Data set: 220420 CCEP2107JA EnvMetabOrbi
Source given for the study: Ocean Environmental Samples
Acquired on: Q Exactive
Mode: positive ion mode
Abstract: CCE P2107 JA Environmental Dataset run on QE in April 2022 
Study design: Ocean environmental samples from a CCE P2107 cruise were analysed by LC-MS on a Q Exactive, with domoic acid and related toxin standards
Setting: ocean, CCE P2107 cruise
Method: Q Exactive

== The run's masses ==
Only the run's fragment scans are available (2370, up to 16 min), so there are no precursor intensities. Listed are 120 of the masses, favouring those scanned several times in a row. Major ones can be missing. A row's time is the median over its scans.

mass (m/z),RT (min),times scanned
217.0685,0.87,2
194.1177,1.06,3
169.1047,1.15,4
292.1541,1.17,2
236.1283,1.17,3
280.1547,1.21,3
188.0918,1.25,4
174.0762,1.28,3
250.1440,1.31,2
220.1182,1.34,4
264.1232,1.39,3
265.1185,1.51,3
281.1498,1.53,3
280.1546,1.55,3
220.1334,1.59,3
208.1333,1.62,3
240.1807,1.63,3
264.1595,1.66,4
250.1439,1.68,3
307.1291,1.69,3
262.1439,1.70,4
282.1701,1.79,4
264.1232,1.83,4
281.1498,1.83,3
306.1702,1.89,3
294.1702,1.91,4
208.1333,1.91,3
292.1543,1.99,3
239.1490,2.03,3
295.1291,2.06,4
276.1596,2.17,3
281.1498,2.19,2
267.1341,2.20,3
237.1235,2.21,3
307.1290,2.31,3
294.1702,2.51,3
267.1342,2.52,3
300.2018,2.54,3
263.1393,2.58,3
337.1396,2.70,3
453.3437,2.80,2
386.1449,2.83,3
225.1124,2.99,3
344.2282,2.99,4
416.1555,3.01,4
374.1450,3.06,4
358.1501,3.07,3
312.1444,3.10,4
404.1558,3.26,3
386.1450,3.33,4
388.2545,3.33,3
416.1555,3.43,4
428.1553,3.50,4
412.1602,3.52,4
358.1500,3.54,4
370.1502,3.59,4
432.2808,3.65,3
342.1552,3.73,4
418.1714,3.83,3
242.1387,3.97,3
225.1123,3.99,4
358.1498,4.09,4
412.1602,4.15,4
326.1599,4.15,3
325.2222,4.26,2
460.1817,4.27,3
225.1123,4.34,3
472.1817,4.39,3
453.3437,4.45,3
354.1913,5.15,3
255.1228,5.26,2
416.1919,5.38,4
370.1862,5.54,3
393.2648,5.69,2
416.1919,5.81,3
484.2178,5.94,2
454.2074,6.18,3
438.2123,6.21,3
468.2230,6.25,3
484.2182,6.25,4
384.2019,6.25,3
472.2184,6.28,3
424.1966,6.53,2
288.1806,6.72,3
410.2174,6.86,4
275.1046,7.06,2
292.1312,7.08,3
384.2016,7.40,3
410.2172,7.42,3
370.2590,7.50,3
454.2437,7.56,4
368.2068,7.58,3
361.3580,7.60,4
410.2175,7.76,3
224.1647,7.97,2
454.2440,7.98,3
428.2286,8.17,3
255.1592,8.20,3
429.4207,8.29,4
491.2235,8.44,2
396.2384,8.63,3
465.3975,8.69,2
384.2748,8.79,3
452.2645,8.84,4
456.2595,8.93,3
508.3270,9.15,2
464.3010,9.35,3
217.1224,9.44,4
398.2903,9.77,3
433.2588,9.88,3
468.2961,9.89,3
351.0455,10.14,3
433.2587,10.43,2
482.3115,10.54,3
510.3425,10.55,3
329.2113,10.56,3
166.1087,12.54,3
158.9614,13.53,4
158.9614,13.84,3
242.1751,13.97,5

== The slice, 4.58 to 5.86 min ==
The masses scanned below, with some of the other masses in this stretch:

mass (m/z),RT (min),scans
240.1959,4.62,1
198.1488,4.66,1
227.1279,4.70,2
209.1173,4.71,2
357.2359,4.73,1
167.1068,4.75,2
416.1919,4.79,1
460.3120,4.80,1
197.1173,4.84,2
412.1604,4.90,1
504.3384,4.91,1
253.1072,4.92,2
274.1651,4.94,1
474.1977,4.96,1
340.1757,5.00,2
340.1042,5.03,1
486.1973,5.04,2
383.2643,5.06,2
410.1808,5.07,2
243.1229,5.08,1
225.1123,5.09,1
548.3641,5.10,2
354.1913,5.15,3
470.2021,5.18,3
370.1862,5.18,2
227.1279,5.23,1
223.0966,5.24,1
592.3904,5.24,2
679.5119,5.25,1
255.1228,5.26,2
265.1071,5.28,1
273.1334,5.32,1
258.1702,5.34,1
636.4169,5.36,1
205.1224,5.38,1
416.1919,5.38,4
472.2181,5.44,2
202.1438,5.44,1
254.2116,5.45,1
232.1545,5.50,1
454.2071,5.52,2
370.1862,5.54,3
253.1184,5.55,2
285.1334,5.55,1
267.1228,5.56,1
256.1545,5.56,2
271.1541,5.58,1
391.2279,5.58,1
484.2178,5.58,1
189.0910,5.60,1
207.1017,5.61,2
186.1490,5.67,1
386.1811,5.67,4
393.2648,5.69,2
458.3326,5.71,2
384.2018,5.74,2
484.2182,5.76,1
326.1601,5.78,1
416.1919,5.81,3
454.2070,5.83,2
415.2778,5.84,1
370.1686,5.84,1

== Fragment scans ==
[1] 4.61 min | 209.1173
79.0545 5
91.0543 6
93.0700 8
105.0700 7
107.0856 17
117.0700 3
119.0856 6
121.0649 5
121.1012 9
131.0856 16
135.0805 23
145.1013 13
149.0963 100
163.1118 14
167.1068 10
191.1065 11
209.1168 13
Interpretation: [M+H-H2O]+ of C12H18O4; a weak lead is 12-hydroxyjasmonic acid, O=C(O)CC1CCC(=O)C1CC=CCCO or something close to it. Confidence 0.63.
Peak formulas, by exact mass:
- 79.0545 C6H7+
- 91.0543 C7H7+
- 93.0700 C7H9+
- 105.0700 C8H9+
- 107.0856 C8H11+
- 119.0856 C9H11+
- 121.0649 C8H9O+
- 121.1012 C9H13+
- 131.0856 C10H11+
- 135.0805 C9H11O+
- 145.1013 C11H13+
- 149.0963 C10H13O+
- 163.1118 C11H15O+
- 167.1068 C10H15O2+
- 191.1065 C12H15O2+
- 209.1168 C12H17O3+ (precursor)
Ranked candidates for C12H18O4 [M+H-H2O]+:
- 12-hydroxyjasmonic acid, O=C(O)CC1CCC(=O)C1CC=CCCO: 11%
- 4'-hydroxyjasmonic acid, CC(O)C=CCC1C(=O)CCC1CC(=O)O: 6%
- none of these: 83%

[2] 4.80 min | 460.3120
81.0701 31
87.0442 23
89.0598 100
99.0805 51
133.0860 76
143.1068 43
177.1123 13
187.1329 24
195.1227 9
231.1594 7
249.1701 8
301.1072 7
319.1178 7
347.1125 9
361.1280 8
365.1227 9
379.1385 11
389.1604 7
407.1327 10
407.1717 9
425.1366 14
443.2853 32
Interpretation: Ion C20H46NO10+, likely [M+NH4]+ of C20H42O10; structure open. Confidence 0.98.
Peak formulas, by exact mass:
- 81.0701 C6H9+
- 87.0442 C4H7O2+
- 89.0598 C4H9O2+
- 99.0805 C6H11O+
- 133.0860 C6H13O3+
- 143.1068 C8H15O2+
- 177.1123 C8H17O4+
- 187.1329 C10H19O3+
- 195.1227 C8H19O5+
- 231.1594 C12H23O4+
- 249.1701 C12H25O5+
- 443.2853 C20H43O10+

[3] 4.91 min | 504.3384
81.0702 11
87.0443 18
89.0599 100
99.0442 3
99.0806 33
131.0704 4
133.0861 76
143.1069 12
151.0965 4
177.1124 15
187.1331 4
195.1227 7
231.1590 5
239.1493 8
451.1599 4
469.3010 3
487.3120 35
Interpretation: Ion C22H50NO11+, likely [M+NH4]+ of C22H46O11; structure open. Confidence 0.98.
Peak formulas, by exact mass:
- 81.0702 C6H9+
- 87.0443 C4H7O2+
- 89.0599 C4H9O2+
- 99.0806 C6H11O+
- 133.0861 C6H13O3+
- 143.1069 C8H15O2+
- 151.0965 C6H15O4+
- 177.1124 C8H17O4+
- 187.1331 C10H19O3+
- 195.1227 C8H19O5+
- 231.1590 C12H23O4+
- 239.1493 C10H23O6+
- 487.3120 C22H47O11+

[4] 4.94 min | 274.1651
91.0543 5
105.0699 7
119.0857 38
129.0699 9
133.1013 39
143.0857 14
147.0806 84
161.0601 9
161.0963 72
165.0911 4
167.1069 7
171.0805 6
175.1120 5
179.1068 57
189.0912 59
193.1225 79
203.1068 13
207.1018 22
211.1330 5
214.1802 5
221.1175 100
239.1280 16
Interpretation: The ion is C13H24NO5+. Confidence 0.99.
Peak formulas, by exact mass:
- 91.0543 C7H7+
- 105.0699 C8H9+
- 119.0857 C9H11+
- 129.0699 C10H9+
- 133.1013 C10H13+
- 143.0857 C11H11+
- 147.0806 C10H11O+
- 161.0601 C10H9O2+
- 161.0963 C11H13O+
- 165.0911 C10H13O2+
- 167.1069 C10H15O2+
- 171.0805 C12H11O+
- 175.1120 C12H15O+
- 179.1068 C11H15O2+
- 189.0912 C12H13O2+
- 193.1225 C12H17O2+
- 203.1068 C13H15O2+
- 207.1018 C12H15O3+
- 211.1330 C12H19O3+
- 221.1175 C13H17O3+
- 239.1280 C13H19O4+

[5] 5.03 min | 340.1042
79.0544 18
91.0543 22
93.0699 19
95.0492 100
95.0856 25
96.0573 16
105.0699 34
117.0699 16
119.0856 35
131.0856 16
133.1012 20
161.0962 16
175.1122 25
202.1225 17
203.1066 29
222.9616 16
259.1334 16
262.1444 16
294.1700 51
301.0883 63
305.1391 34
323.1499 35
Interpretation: By mass alone: 133.1012 C10H13+, 131.0856 C10H11+, 119.0856 C9H11+, 117.0699 C9H9+, 105.0699 C8H9+, 95.0856 C7H11+, 95.0492 C6H7O+, 93.0699 C7H9+, 91.0543 C7H7+, 79.0544 C6H7+. Often a marker: 91.0543 (benzyl or tropylium); isomers are possible. Formula: undetermined. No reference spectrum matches.

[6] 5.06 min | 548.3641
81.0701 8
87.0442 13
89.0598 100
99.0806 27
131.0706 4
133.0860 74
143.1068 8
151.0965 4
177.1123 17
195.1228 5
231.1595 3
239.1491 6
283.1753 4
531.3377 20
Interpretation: Ion C24H54NO12+, likely [M+NH4]+ of C24H50O12; structure open. Confidence 0.99.
Peak formulas, by exact mass:
- 81.0701 C6H9+
- 87.0442 C4H7O2+
- 89.0598 C4H9O2+
- 99.0806 C6H11O+
- 133.0860 C6H13O3+
- 143.1068 C8H15O2+
- 151.0965 C6H15O4+
- 177.1123 C8H17O4+
- 195.1228 C8H19O5+
- 239.1491 C10H23O6+
- 283.1753 C12H27O7+
- 531.3377 C24H51O12+

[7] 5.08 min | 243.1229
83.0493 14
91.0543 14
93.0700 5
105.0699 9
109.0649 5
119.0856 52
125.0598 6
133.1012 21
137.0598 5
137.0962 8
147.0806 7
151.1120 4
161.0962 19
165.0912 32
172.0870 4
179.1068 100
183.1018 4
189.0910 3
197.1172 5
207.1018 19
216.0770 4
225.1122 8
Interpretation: Ion C12H19O5+, likely [M+H]+ of C12H18O5; structure open. Confidence 0.87.
Peak formulas, by exact mass:
- 83.0493 C5H7O+
- 91.0543 C7H7+
- 93.0700 C7H9+
- 105.0699 C8H9+
- 109.0649 C7H9O+
- 119.0856 C9H11+
- 125.0598 C7H9O2+
- 133.1012 C10H13+
- 137.0598 C8H9O2+
- 137.0962 C9H13O+
- 147.0806 C10H11O+
- 161.0962 C11H13O+
- 165.0912 C10H13O2+
- 179.1068 C11H15O2+
- 197.1172 C11H17O3+
- 207.1018 C12H15O3+
- 225.1122 C12H17O4+

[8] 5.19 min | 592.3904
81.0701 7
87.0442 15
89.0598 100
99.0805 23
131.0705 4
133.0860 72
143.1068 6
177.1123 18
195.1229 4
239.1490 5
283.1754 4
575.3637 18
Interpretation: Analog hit: dodecaethylene glycol | OCCOCCOCCOCCOCCOCCOCCOCCOCCOCCOCCOCCO | [M+NH4]+ | delta +28.0313 | +C2H4. That gives C26H54O13 ([M+NH4]+). The scaffold is a hypothesis.
Peak formulas, by exact mass:
- 87.0442 C4H7O2+
- 89.0598 C4H9O2+
- 131.0705 C6H11O3+
- 133.0860 C6H13O3+
- 177.1123 C8H17O4+
- 575.3637 C26H55O13+

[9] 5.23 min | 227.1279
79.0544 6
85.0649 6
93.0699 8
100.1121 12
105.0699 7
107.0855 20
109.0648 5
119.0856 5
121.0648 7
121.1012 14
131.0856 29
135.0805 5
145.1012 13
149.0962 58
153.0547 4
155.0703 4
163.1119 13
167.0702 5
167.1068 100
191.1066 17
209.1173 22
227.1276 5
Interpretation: Ion C12H19O4+, likely [M+H]+ of C12H18O4; structure open. Confidence 0.94.
Peak formulas, by exact mass:
- 79.0544 C6H7+
- 85.0649 C5H9O+
- 93.0699 C7H9+
- 105.0699 C8H9+
- 107.0855 C8H11+
- 109.0648 C7H9O+
- 119.0856 C9H11+
- 121.0648 C8H9O+
- 121.1012 C9H13+
- 131.0856 C10H11+
- 135.0805 C9H11O+
- 145.1012 C11H13+
- 149.0962 C10H13O+
- 155.0703 C8H11O3+
- 163.1119 C11H15O+
- 167.0702 C9H11O3+
- 167.1068 C10H15O2+
- 191.1066 C12H15O2+
- 209.1173 C12H17O3+
- 227.1276 C12H19O4+ (precursor)

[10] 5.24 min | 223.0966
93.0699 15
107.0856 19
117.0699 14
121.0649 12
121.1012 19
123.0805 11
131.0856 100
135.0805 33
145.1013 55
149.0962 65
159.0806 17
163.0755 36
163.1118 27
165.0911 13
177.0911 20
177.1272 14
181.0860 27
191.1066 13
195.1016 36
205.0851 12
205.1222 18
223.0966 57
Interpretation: The ion is C12H15O4+. Confidence 1.00.
Peak formulas, by exact mass:
- 93.0699 C7H9+
- 107.0856 C8H11+
- 117.0699 C9H9+
- 121.0649 C8H9O+
- 121.1012 C9H13+
- 123.0805 C8H11O+
- 131.0856 C10H11+
- 135.0805 C9H11O+
- 145.1013 C11H13+
- 149.0962 C10H13O+
- 159.0806 C11H11O+
- 163.0755 C10H11O2+
- 165.0911 C10H13O2+
- 177.0911 C11H13O2+
- 181.0860 C10H13O3+
- 195.1016 C11H15O3+
- 205.0851 C12H13O3+
- 223.0966 C12H15O4+ (precursor)

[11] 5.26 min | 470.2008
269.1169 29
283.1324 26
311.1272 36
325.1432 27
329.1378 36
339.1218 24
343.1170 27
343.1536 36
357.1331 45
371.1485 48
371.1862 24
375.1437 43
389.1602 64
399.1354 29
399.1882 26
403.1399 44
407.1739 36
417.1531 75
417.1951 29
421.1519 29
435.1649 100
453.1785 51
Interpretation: The ion is C22H32NO10+. Confidence 0.99.
Peak formulas, by exact mass:
- 311.1272 C19H19O4+
- 325.1432 C20H21O4+
- 329.1378 C19H21O5+
- 343.1170 C19H19O6+
- 343.1536 C20H23O5+
- 357.1331 C20H21O6+
- 371.1485 C21H23O6+
- 375.1437 C20H23O7+
- 389.1602 C21H25O7+
- 399.1882 C19H29NO8+•
- 403.1399 C21H23O8+
- 435.1649 C22H27O9+

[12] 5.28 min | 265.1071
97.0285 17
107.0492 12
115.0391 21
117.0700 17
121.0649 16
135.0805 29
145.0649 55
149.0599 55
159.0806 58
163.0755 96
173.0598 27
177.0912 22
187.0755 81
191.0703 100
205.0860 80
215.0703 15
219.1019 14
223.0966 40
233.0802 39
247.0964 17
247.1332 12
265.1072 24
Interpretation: The ion is C14H17O5+. Confidence 1.00.
Peak formulas, by exact mass:
- 97.0285 C5H5O2+
- 107.0492 C7H7O+
- 115.0391 C5H7O3+
- 117.0700 C9H9+
- 121.0649 C8H9O+
- 135.0805 C9H11O+
- 145.0649 C10H9O+
- 149.0599 C9H9O2+
- 159.0806 C11H11O+
- 163.0755 C10H11O2+
- 173.0598 C11H9O2+
- 177.0912 C11H13O2+
- 187.0755 C12H11O2+
- 191.0703 C11H11O3+
- 205.0860 C12H13O3+
- 215.0703 C13H11O3+
- 219.1019 C13H15O3+
- 223.0966 C12H15O4+
- 233.0802 C13H13O4+
- 247.0964 C14H15O4+
- 265.1072 C14H17O5+ (precursor)

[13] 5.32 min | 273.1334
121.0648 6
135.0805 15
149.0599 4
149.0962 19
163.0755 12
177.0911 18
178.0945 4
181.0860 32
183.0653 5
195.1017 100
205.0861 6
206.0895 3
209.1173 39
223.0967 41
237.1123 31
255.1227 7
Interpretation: Ion C13H21O6+, likely [M+H]+ of C13H20O6; structure open. Confidence 0.99.
Peak formulas, by exact mass:
- 121.0648 C8H9O+
- 135.0805 C9H11O+
- 149.0599 C9H9O2+
- 149.0962 C10H13O+
- 163.0755 C10H11O2+
- 177.0911 C11H13O2+
- 181.0860 C10H13O3+
- 183.0653 C9H11O4+
- 195.1017 C11H15O3+
- 205.0861 C12H13O3+
- 209.1173 C12H17O3+
- 223.0967 C12H15O4+
- 237.1123 C13H17O4+
- 255.1227 C13H19O5+

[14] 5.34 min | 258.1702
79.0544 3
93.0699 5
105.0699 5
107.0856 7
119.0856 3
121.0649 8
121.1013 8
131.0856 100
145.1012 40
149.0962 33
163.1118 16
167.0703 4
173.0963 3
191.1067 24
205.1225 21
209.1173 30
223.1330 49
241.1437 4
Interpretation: The ion is C13H24NO4+. Confidence 1.00.
Peak formulas, by exact mass:
- 93.0699 C7H9+
- 105.0699 C8H9+
- 107.0856 C8H11+
- 121.0649 C8H9O+
- 121.1013 C9H13+
- 131.0856 C10H11+
- 145.1012 C11H13+
- 149.0962 C10H13O+
- 163.1118 C11H15O+
- 191.1067 C12H15O2+
- 205.1225 C13H17O2+
- 209.1173 C12H17O3+
- 223.1330 C13H19O3+

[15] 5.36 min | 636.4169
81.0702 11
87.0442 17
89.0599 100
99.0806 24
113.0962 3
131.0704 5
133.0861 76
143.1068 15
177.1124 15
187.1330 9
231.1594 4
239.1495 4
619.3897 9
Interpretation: Ion C28H62NO14+, likely [M+NH4]+ of C28H58O14; structure open. Confidence 0.99.
Peak formulas, by exact mass:
- 81.0702 C6H9+
- 87.0442 C4H7O2+
- 89.0599 C4H9O2+
- 99.0806 C6H11O+
- 131.0704 C6H11O3+
- 133.0861 C6H13O3+
- 143.1068 C8H15O2+
- 177.1124 C8H17O4+
- 187.1330 C10H19O3+
- 239.1495 C10H23O6+
- 619.3897 C28H59O14+

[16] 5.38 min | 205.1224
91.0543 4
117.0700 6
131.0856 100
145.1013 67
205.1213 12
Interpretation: The ion is C13H17O2+. Confidence 1.00.
Peak formulas, by exact mass:
- 117.0700 C9H9+
- 131.0856 C10H11+
- 145.1013 C11H13+
- 205.1213 C13H17O2+ (precursor)

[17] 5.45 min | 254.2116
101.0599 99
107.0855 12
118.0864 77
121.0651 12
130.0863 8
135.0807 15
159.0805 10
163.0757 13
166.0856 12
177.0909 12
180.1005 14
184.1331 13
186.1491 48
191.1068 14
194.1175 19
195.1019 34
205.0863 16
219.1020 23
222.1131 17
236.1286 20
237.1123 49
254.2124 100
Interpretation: Best ion formula, uncertain: C15H28NO2+. This spectrum alone may not be enough to confirm it. Confidence 0.69.
Peak formulas, by exact mass:
- 101.0599 C5H9O2+
- 107.0855 C8H11+
- 121.0651 C8H9O+
- 135.0807 C9H11O+
- 184.1331 C10H18NO2+
- 186.1491 C10H20NO2+
- 254.2124 C15H28NO2+ (precursor)

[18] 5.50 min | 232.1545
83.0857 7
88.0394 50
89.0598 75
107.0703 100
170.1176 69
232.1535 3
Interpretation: The ion is C11H22NO4+. Confidence 1.00.
Peak formulas, by exact mass:
- 83.0857 C6H11+
- 88.0394 C3H6NO2+
- 89.0598 C4H9O2+
- 107.0703 C4H11O3+
- 170.1176 C9H16NO2+
- 232.1535 C11H22NO4+ (precursor)

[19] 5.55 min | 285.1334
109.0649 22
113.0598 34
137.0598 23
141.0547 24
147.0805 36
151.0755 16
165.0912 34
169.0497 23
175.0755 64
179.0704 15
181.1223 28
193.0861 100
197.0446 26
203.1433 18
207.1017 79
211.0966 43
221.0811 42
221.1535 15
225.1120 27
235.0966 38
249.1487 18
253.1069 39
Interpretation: Ion C14H21O6+, likely [M+H]+ of C14H20O6; structure open. Confidence 0.83.
Peak formulas, by exact mass:
- 109.0649 C7H9O+
- 113.0598 C6H9O2+
- 137.0598 C8H9O2+
- 141.0547 C7H9O3+
- 147.0805 C10H11O+
- 151.0755 C9H11O2+
- 165.0912 C10H13O2+
- 169.0497 C8H9O4+
- 175.0755 C11H11O2+
- 179.0704 C10H11O3+
- 181.1223 C11H17O2+
- 193.0861 C11H13O3+
- 197.0446 C9H9O5+
- 207.1017 C12H15O3+
- 211.0966 C11H15O4+
- 221.0811 C12H13O4+
- 225.1120 C12H17O4+
- 235.0966 C13H15O4+
- 253.1069 C13H17O5+

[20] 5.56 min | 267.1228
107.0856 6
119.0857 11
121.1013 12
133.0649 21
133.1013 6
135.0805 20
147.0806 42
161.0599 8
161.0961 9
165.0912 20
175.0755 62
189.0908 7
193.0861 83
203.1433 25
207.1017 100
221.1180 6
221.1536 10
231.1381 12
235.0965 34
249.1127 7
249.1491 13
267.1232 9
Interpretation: Appears at about the same time as scan 19, and the two masses fit one molecule, C14H20O6, as [M+H]+ there and [M+H-H2O]+ here. That would make the ion C14H19O5+.
Peak formulas, by exact mass:
- 107.0856 C8H11+
- 119.0857 C9H11+
- 121.1013 C9H13+
- 133.0649 C9H9O+
- 133.1013 C10H13+
- 135.0805 C9H11O+
- 147.0806 C10H11O+
- 161.0599 C10H9O2+
- 161.0961 C11H13O+
- 165.0912 C10H13O2+
- 175.0755 C11H11O2+
- 189.0908 C12H13O2+
- 193.0861 C11H13O3+
- 207.1017 C12H15O3+
- 221.1180 C13H17O3+
- 235.0965 C13H15O4+
- 249.1127 C14H17O4+
- 267.1232 C14H19O5+ (precursor)

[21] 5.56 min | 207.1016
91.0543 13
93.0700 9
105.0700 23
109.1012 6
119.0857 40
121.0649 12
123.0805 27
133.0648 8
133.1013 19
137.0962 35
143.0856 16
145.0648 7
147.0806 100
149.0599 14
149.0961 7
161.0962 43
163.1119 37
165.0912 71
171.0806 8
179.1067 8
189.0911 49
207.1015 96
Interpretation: The ion is C12H15O3+. May be an in-source fragment. Confidence 1.00.
Peak formulas, by exact mass:
- 91.0543 C7H7+
- 93.0700 C7H9+
- 105.0700 C8H9+
- 109.1012 C8H13+
- 119.0857 C9H11+
- 121.0649 C8H9O+
- 123.0805 C8H11O+
- 133.0648 C9H9O+
- 133.1013 C10H13+
- 137.0962 C9H13O+
- 143.0856 C11H11+
- 145.0648 C10H9O+
- 147.0806 C10H11O+
- 149.0599 C9H9O2+
- 149.0961 C10H13O+
- 161.0962 C11H13O+
- 163.1119 C11H15O+
- 165.0912 C10H13O2+
- 171.0806 C12H11O+
- 179.1067 C11H15O2+
- 189.0911 C12H13O2+
- 207.1015 C12H15O3+ (precursor)

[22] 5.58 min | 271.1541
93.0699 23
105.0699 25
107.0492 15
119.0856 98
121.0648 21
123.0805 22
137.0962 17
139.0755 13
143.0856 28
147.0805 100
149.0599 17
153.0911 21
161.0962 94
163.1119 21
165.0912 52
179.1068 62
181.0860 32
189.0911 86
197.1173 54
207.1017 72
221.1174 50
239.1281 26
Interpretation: The ion is C14H23O5+. Confidence 1.00.
Peak formulas, by exact mass:
- 93.0699 C7H9+
- 105.0699 C8H9+
- 107.0492 C7H7O+
- 119.0856 C9H11+
- 121.0648 C8H9O+
- 123.0805 C8H11O+
- 137.0962 C9H13O+
- 139.0755 C8H11O2+
- 143.0856 C11H11+
- 147.0805 C10H11O+
- 149.0599 C9H9O2+
- 153.0911 C9H13O2+
- 161.0962 C11H13O+
- 163.1119 C11H15O+
- 165.0912 C10H13O2+
- 179.1068 C11H15O2+
- 181.0860 C10H13O3+
- 189.0911 C12H13O2+
- 197.1173 C11H17O3+
- 207.1017 C12H15O3+
- 221.1174 C13H17O3+
- 239.1281 C13H19O4+

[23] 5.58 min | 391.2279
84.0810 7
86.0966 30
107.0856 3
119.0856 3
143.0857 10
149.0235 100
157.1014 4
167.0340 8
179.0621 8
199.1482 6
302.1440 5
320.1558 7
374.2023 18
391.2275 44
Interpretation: Neutral losses: NH3 to 374.2023. By mass alone: 143.0857 C11H11+, 86.0966 C5H12N+, 84.0810 C5H10N+. Often a marker: 86.0966 (leucine or isoleucine immonium); isomers are possible. Formula: undetermined. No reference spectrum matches.

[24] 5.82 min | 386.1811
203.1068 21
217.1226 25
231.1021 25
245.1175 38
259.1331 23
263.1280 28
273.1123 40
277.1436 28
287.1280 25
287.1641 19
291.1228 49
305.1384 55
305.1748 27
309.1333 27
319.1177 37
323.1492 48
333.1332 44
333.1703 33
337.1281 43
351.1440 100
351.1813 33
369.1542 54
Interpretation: Ion C18H28NO8+, likely [M+NH4]+ of C18H24O8; structure open. Confidence 0.99.
Peak formulas, by exact mass:
- 203.1068 C13H15O2+
- 217.1226 C14H17O2+
- 245.1175 C15H17O3+
- 259.1331 C16H19O3+
- 263.1280 C15H19O4+
- 273.1123 C16H17O4+
- 277.1436 C16H21O4+
- 287.1280 C17H19O4+
- 291.1228 C16H19O5+
- 305.1384 C17H21O5+
- 309.1333 C16H21O6+
- 319.1177 C17H19O6+
- 323.1492 C17H23O6+
- 333.1332 C18H21O6+
- 337.1281 C17H21O7+
- 351.1440 C18H23O7+
- 369.1542 C18H25O8+

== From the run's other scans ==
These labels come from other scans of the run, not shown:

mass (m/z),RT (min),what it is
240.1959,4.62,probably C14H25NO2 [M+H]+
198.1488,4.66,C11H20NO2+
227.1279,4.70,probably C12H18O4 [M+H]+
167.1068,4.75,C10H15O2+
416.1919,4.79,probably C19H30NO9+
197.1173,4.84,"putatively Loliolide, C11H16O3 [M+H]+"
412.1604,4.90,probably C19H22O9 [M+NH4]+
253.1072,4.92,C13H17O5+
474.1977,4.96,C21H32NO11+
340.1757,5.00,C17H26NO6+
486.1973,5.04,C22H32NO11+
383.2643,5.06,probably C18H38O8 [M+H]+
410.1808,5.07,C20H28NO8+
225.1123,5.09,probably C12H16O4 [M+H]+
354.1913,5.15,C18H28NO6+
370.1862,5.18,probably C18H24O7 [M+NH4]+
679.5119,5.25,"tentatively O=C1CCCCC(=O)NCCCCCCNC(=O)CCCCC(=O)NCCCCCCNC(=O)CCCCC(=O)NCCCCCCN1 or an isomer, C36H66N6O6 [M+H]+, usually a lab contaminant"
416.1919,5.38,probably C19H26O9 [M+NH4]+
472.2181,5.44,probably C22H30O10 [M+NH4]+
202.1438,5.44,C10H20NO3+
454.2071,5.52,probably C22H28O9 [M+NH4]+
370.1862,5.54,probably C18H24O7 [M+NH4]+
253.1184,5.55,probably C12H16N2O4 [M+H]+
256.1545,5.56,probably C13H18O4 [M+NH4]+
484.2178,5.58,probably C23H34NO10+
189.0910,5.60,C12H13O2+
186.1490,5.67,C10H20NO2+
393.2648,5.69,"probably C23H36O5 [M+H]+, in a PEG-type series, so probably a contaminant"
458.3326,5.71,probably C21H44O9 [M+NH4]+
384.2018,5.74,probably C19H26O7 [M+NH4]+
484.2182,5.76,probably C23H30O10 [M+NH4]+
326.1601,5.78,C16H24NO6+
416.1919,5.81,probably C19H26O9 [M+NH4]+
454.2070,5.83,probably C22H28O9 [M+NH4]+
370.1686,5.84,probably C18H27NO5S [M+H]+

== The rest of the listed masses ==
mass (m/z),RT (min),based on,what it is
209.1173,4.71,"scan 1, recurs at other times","tentatively 12-hydroxyjasmonic acid or an isomer, C12H18O4 [M+H-H2O]+ (perhaps background, or a peak's tail)"
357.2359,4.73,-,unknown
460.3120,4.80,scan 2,"probably C20H42O10 [M+NH4]+, in a PEG-type series, so probably a contaminant"
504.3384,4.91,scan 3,"probably C22H46O11 [M+NH4]+, in a PEG-type series, so probably a contaminant"
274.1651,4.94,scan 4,C13H24NO5+
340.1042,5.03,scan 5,unknown
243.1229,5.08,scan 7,probably C12H18O5 [M+H]+
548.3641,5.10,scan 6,"probably C24H50O12 [M+NH4]+, in a PEG-type series, so probably a contaminant"
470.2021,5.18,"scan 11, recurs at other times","C22H32NO10+ (perhaps background, or a peak's tail)"
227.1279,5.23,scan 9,probably C12H18O4 [M+H]+
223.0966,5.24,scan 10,C12H15O4+
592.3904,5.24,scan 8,"probably C26H54O13 [M+NH4]+, in a PEG-type series, so probably a contaminant"
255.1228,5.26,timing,probably [M+H-H2O]+ of the molecule that gives 273.1334 (C13H20O6)
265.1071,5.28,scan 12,C14H17O5+
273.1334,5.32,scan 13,probably C13H20O6 [M+H]+
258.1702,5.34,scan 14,C13H24NO4+
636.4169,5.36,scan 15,"probably C28H58O14 [M+NH4]+, in a PEG-type series, so probably a contaminant"
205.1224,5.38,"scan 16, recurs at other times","C13H17O2+ (perhaps background, or a peak's tail)"
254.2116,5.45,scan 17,tentatively C15H28NO2+
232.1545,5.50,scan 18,C11H22NO4+
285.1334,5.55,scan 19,probably C14H20O6 [M+H]+
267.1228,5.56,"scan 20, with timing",probably [M+H-H2O]+ of the molecule that gives 285.1334 (C14H20O6)
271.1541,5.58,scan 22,C14H23O5+
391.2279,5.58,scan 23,unknown
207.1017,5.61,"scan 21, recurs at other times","C12H15O3+ (perhaps background, or a peak's tail)"
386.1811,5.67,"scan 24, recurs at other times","probably C18H24O8 [M+NH4]+ (perhaps background, or a peak's tail)"
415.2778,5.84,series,"probably an ethoxylated polymer, in a series with steps of C2H4O"

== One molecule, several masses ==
- At 5.32 min, 2 masses probably come from one molecule, C13H20O6: 273.1334 [M+H]+ and 255.1228 [M+H-H2O]+.
- At 5.55 min, 2 masses probably come from one molecule, C14H20O6: 285.1334 [M+H]+ and 267.1228 [M+H-H2O]+.